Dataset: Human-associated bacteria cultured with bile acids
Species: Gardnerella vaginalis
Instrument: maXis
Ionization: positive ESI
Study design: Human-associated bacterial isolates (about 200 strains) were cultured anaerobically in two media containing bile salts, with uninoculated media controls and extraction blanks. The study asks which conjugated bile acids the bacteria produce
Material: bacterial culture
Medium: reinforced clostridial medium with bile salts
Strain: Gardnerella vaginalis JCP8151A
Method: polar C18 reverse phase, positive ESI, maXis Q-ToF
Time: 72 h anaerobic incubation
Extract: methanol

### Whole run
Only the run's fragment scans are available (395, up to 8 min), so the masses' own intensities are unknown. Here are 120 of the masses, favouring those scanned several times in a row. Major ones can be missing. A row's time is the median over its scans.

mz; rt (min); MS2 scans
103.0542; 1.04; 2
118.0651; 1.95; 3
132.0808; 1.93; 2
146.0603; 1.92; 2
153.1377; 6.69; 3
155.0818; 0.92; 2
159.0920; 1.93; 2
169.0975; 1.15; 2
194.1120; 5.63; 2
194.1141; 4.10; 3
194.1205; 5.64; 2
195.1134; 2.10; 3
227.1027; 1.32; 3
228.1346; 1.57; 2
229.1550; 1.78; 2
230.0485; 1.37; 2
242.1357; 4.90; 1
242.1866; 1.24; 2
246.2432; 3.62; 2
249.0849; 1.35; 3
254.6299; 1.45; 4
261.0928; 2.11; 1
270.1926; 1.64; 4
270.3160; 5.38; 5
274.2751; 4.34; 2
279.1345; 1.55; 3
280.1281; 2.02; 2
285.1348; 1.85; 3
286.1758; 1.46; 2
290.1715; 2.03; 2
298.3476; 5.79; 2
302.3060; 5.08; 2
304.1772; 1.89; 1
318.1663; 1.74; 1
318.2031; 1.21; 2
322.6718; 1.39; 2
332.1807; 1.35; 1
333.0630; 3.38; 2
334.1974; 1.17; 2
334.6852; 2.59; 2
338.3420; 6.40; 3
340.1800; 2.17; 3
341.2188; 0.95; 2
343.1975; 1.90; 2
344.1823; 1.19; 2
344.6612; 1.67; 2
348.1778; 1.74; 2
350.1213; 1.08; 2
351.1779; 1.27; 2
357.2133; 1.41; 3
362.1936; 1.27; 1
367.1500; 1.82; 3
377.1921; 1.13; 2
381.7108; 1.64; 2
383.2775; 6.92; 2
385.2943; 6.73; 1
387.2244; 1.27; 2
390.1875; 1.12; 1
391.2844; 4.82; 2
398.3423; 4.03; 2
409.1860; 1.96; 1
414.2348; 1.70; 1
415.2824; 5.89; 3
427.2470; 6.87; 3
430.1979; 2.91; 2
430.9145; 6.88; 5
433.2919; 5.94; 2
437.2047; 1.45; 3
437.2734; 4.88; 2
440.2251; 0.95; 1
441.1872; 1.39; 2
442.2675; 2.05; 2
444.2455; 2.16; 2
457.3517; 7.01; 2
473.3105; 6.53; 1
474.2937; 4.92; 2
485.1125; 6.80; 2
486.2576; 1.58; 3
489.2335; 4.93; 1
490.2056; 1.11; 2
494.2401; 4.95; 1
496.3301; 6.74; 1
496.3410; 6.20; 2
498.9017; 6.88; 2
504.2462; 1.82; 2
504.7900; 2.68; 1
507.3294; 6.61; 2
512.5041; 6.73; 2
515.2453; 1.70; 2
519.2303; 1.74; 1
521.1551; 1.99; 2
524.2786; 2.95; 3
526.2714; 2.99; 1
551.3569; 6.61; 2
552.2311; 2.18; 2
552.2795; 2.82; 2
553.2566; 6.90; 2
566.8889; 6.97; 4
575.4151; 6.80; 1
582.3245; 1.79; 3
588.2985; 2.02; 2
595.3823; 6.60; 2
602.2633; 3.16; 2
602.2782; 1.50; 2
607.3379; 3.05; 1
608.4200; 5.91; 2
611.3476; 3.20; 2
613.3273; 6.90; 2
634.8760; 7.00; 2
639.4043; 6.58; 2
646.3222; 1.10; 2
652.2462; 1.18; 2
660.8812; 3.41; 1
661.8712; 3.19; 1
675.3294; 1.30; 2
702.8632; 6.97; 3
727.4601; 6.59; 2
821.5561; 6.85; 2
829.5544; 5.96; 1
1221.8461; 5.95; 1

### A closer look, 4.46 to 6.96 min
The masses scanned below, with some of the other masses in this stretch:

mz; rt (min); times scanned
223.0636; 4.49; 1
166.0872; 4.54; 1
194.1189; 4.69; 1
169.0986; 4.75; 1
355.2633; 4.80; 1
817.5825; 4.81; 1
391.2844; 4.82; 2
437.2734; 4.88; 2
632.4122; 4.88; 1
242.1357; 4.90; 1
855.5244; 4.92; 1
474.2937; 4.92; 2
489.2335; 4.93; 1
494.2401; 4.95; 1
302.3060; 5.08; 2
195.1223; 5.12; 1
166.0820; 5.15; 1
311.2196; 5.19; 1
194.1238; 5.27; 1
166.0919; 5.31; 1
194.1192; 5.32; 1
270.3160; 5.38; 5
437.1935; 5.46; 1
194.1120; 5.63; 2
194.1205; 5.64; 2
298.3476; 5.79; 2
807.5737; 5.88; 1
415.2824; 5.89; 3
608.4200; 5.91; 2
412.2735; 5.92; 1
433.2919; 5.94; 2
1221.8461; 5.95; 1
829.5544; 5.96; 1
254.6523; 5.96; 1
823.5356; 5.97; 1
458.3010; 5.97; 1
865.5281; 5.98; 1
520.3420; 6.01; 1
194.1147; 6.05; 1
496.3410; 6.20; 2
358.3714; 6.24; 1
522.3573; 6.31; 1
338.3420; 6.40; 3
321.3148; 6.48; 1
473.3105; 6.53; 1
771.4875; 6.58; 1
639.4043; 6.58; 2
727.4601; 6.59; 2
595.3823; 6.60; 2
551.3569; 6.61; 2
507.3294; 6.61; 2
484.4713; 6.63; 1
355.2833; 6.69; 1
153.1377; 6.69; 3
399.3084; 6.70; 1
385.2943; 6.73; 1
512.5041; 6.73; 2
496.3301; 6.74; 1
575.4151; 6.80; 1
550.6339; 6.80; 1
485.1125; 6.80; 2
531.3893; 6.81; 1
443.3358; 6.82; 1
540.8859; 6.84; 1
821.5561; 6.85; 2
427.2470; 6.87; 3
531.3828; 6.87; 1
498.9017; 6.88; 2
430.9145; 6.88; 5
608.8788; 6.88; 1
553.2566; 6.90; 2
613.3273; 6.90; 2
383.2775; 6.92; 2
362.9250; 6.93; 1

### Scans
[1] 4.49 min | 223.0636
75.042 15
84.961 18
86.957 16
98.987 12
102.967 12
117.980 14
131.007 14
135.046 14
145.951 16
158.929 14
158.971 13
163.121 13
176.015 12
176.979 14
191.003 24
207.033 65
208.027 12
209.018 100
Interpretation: Ion formula probably C9H19S3+. A better scan would help confirm this. Some main peaks are unassigned, so the spectrum may be mixed.

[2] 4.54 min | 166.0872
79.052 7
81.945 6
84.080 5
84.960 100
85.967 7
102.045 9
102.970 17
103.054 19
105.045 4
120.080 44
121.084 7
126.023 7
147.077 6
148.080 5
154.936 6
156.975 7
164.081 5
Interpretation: Composition C9H12NO2+; not identified further. Some main peaks are unassigned, so the spectrum may be mixed.

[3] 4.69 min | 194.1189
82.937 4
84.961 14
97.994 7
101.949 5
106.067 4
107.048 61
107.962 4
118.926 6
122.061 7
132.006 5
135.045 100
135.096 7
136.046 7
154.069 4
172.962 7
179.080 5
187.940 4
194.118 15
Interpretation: Composition C11H16NO2+; not identified further. A better scan would help confirm this.
Annotated peaks:
- 194.118: C11H16NO2+ precursor
- 135.045: C8H7O2+ loss of C3H9N
- 122.061: C7H8NO+ loss of C4H8O
- 107.048: C7H7O+ loss of C4H9NO

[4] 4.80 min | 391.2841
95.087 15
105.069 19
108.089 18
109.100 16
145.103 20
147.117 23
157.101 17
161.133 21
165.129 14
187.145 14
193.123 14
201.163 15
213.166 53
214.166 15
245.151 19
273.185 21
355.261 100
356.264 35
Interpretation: Composition C24H39O4+; not identified further. A better scan would help confirm this. Some main peaks are unassigned, so the spectrum may be mixed.

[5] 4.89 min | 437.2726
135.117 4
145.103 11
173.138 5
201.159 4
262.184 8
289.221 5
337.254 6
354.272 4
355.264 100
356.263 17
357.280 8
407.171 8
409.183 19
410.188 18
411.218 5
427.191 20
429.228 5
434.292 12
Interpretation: Ion formula probably C25H41O4S+.
Annotated peaks:
- 355.264: C24H35O2+
- 289.221: C16H33O2S+ loss of C9H8O2

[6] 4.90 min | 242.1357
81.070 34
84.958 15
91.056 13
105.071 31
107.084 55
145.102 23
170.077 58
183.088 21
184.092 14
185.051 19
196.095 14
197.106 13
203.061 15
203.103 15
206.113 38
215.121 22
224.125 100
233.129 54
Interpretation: Mass differences fit H2O to 224.125. No confident formula. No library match.

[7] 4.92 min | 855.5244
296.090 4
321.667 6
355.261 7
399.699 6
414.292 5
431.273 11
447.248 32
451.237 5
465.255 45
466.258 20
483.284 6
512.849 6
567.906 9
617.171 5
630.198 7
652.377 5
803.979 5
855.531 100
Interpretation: No confident formula. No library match.

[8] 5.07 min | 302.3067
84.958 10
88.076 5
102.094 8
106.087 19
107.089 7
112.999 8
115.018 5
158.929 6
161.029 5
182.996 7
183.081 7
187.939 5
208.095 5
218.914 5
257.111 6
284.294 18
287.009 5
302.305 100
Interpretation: Ion formula probably C18H40NO2+.

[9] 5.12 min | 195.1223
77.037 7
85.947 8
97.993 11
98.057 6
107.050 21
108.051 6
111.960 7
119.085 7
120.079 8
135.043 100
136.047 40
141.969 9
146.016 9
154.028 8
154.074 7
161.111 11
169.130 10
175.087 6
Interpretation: Ion formula probably C11H16NO2+. What was isolated is the M+1 isotope of that ion.

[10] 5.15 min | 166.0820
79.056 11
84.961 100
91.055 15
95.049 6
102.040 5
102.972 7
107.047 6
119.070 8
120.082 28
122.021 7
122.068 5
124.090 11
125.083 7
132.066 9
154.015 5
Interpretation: Fragments with one fitting formula: 119.070 C5H11O3+, 91.055 C7H7+. Often a marker: 91.055 (benzyl or tropylium); isomers are possible. No confident formula. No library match.

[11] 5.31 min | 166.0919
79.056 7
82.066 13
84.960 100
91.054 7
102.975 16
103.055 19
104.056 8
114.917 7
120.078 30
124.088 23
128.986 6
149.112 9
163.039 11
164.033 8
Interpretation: No confident formula. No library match.

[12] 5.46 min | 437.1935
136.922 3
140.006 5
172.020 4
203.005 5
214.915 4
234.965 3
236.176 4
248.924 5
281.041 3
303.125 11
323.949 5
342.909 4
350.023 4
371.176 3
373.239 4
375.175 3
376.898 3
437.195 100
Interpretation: Ion formula probably C24H30NaO6+. A better scan would help confirm this.

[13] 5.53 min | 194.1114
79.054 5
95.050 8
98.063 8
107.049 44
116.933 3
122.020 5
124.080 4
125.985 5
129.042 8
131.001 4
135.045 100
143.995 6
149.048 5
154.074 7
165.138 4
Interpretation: No confident formula. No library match.

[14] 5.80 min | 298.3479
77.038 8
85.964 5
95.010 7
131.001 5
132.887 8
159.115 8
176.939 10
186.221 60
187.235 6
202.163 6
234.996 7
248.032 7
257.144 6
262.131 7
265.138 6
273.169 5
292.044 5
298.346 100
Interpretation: Ion formula probably C20H44N+.

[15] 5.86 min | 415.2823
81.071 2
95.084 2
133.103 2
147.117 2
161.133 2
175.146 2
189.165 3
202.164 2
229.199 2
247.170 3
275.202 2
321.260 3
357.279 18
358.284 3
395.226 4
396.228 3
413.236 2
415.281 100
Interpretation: [M+Na]+ of C24H40O4; a weak lead is Deoxycholic acid, CC(CCC(=O)O)C1CCC2C3CCC4CC(O)CCC4(C)C3CC(O)C12C or something close to it. Likely class: Steroids and steroid derivatives.
Ranked candidates for C24H40O4 [M+Na]+:
- Deoxycholic acid, CC(CCC(=O)O)C1CCC2C3CCC4CC(O)CCC4(C)C3CC(O)C12C, p=0.22
- Hyodeoxycholic acid, CC(CCC(=O)O)C1CCC2C3CC(O)C4CC(O)CCC4(C)C3CCC12C, p=0.06
- 1beta,3alpha-Dihydroxy-5beta-cholan-24-oic Acid, CC(CCC(=O)O)C1CCC2C3CCC4CC(O)CC(O)C4(C)C3CCC12C, p=0.04
- something else, p=0.68
Annotated peaks:
- 415.281: C24H40NaO4+ precursor
- 357.279: C24H37O2+
- 275.202: C18H27O2+ loss of C6H13NaO2
- 247.170: C16H23O2+ loss of C8H17NaO2
- 161.133: C12H17+
- 147.117: C11H15+
- 81.071: C6H9+

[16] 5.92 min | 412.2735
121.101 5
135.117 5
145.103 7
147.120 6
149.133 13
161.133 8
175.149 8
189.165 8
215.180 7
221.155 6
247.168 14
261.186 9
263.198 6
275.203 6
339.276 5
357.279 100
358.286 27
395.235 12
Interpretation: Fragments with one fitting formula: 161.133 C12H17+, 149.133 C11H17+, 121.101 C9H13+. No confident formula. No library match.

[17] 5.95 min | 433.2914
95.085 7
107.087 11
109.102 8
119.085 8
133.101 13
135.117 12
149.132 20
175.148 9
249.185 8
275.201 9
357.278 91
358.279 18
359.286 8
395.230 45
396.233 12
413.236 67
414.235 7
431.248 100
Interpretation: Composition C24H42NaO5+; not identified further. Another ion of the same compound would help confirm this. Some main peaks are unassigned, so the spectrum may be mixed.

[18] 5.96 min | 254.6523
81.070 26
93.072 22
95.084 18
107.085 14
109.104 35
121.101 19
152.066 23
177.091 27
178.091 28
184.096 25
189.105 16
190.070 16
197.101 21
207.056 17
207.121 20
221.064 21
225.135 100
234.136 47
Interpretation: No confident formula. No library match.

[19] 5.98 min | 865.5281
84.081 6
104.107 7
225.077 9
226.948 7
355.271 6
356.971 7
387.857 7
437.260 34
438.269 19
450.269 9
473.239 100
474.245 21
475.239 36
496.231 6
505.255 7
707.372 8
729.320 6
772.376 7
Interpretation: Fragments with one fitting formula: 104.107 C5H14NO+, 84.081 C5H10N+. No confident formula. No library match.

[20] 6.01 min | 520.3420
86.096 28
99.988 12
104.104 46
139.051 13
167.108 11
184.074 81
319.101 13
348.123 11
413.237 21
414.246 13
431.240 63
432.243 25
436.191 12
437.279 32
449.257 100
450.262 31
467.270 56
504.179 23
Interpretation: Composition C26H51NO7P+; not identified further. A better scan would help confirm this.

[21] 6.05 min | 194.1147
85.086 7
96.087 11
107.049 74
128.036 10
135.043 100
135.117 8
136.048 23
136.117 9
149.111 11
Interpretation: No confident formula. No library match.

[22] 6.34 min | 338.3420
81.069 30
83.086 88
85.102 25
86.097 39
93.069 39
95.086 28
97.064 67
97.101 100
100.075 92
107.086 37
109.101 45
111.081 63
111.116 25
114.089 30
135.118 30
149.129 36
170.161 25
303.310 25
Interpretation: Likely formula C22H43NO ([M+H]+, ion C22H44NO+). Likely class: Fatty Acyls.
Annotated peaks:
- 111.116: C8H15+
- 111.081: C7H11O+
- 109.101: C8H13+
- 107.086: C8H11+
- 100.075: C5H10NO+
- 97.101: C7H13+
- 97.064: C6H9O+
- 95.086: C7H11+
- 93.069: C7H9+
- 86.097: C5H12N+
- 85.102: C6H13+
- 83.086: C6H11+
- 81.069: C6H9+

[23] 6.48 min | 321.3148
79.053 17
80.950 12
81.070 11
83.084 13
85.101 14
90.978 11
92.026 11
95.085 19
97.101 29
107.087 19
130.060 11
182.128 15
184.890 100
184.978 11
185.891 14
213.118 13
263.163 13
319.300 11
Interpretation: Appears at about the same time as scan 22, and the two masses fit one molecule, C22H43NO, as [M+H]+ there and [M+H-NH3]+ here. So this ion is probably C22H41O+.

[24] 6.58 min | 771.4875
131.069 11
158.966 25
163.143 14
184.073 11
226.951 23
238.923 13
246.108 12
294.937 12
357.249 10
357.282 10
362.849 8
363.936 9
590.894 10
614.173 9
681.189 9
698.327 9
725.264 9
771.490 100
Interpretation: Ion formula probably C40H72N2O10P+. A better scan would help confirm this.

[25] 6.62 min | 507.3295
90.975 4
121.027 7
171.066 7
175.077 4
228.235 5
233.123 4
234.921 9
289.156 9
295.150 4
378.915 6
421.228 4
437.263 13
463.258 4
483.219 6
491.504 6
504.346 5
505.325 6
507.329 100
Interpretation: Ion formula probably C29H47O7+. A better scan would help confirm this.

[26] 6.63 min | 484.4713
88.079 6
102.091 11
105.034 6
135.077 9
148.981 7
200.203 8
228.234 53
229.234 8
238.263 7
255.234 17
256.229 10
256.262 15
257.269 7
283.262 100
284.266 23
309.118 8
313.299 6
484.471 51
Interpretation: Composition C30H62NO3+; not identified further. A better scan would help confirm this.
Annotated peaks:
- 484.471: C30H62NO3+ precursor
- 283.262: C18H35O2+
- 256.262: C16H34NO+
- 102.091: C5H12NO+

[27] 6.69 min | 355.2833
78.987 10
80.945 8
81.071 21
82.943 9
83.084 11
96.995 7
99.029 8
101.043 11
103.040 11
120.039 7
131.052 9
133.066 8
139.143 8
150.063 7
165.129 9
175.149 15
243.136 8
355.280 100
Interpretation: Fragments with one fitting formula: 103.040 C4H7O3+. No confident formula. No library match.

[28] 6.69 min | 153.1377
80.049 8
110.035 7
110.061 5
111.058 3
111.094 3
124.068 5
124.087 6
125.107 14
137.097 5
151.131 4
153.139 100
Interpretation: Ion formula probably C9H17N2+. A better scan would help confirm this.

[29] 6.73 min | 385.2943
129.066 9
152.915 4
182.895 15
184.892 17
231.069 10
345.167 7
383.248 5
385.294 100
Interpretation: Likely siloxane background ion. A better scan would help confirm this.

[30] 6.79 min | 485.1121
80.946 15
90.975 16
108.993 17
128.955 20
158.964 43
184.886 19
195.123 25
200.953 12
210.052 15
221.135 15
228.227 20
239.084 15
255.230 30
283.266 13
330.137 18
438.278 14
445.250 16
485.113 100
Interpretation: Ion formula probably C23H21F3N2NaO3S+. Another ion of the same compound would help confirm this.

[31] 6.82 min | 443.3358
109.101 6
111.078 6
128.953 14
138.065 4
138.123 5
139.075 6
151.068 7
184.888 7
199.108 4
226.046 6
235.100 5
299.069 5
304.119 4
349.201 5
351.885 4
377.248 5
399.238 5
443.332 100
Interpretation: Fragments with one fitting formula: 109.101 C8H13+. No confident formula. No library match.

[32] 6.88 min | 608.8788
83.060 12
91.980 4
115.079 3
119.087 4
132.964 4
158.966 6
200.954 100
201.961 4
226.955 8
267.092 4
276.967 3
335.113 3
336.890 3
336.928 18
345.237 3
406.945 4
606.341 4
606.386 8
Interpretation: Likely inorganic or metal-containing ion. A better scan would help confirm this.

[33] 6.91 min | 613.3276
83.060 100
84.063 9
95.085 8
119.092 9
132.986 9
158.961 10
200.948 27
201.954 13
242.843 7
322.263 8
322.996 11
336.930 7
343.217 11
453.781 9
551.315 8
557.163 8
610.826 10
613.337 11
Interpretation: Ion formula probably C34H37N12+. A better scan would help confirm this.
Annotated peaks:
- 343.217: C24H27N2+
- 95.085: C7H11+
- 83.060: C4H7N2+

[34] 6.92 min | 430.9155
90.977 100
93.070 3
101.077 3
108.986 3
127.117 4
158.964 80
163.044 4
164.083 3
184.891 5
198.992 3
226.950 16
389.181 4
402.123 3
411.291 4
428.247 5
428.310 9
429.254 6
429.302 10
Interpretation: Likely salt cluster ion.

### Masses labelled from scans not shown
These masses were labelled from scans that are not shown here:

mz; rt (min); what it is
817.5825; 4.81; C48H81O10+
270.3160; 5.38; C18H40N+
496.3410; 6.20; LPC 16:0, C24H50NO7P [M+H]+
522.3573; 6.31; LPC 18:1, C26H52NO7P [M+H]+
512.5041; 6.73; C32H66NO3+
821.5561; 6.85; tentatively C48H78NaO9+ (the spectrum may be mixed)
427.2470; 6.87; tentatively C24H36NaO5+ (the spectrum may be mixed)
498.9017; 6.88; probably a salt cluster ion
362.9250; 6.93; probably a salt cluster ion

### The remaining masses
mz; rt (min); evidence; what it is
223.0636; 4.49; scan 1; tentatively C9H19S3+ (the spectrum may be mixed)
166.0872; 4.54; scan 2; probably C9H12NO2+ (the spectrum may be mixed)
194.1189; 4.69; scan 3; probably C11H16NO2+
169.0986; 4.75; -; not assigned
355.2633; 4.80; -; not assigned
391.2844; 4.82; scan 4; probably C24H39O4+ (the spectrum may be mixed)
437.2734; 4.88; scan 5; tentatively C25H41O4S+
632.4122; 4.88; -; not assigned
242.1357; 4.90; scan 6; not assigned
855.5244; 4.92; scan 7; not assigned
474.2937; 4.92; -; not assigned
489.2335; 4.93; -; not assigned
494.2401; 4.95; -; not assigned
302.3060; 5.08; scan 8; tentatively C18H40NO2+
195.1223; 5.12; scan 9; perhaps an isotope peak of C11H16NO2+
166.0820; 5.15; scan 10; not assigned
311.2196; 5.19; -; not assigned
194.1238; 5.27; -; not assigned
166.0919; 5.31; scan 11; not assigned
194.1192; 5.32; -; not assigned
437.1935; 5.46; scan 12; tentatively C24H30NaO6+
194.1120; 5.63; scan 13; not assigned
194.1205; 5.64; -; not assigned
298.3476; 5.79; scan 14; tentatively C20H44N+
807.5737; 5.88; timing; probably [2M+Na]+ of the molecule that gives 415.2824 (tentatively Deoxycholic acid or an isomer)
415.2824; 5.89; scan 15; tentatively Deoxycholic acid or an isomer, C24H40O4 [M+Na]+
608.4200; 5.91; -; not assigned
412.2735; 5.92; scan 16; not assigned
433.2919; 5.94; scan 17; probably C24H42NaO5+ (the spectrum may be mixed)
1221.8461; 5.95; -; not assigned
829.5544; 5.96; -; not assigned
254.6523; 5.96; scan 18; not assigned
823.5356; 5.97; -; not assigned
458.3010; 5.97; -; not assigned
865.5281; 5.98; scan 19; not assigned
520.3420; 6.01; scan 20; probably C26H51NO7P+
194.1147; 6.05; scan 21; not assigned
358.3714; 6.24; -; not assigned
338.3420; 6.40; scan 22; probably C22H43NO [M+H]+
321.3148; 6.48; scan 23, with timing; probably [M+H-NH3]+ of the molecule that gives 338.3420 (C22H43NO)
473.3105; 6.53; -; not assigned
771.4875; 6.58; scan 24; tentatively C40H72N2O10P+
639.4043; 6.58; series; probably a PEG-type polymer or detergent, one of a series 44.026 Da apart in neutral mass
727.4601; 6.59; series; probably a PEG-type polymer or detergent, one of a series 44.026 Da apart in neutral mass
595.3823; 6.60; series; probably a PEG-type polymer or detergent, one of a series 44.026 Da apart in neutral mass
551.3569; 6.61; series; probably a PEG-type polymer or detergent, one of a series 44.026 Da apart in neutral mass
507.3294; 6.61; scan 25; tentatively C29H47O7+, in a PEG-type series, so probably a contaminant
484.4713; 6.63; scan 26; probably C30H62NO3+
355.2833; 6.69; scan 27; not assigned
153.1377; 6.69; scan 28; tentatively C9H17N2+
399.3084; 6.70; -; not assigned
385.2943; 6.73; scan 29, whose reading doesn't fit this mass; not assigned
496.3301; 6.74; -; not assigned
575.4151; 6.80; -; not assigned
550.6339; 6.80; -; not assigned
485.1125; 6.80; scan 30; tentatively C23H21F3N2NaO3S+
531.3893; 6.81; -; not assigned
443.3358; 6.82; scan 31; not assigned
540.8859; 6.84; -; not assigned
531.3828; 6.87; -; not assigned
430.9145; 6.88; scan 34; probably a salt cluster ion
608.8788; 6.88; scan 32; probably an inorganic or metal-containing ion
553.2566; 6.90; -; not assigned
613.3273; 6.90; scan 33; tentatively C34H37N12+
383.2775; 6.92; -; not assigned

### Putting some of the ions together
- At 5.89 min, 2 masses probably come from one molecule, tentatively Deoxycholic acid or an isomer (C24H40O4): 415.2824 [M+Na]+ and 807.5737 [2M+Na]+.
- At 6.40 min, 2 masses probably come from one molecule, C22H43NO: 338.3420 [M+H]+ and 321.3148 [M+H-NH3]+.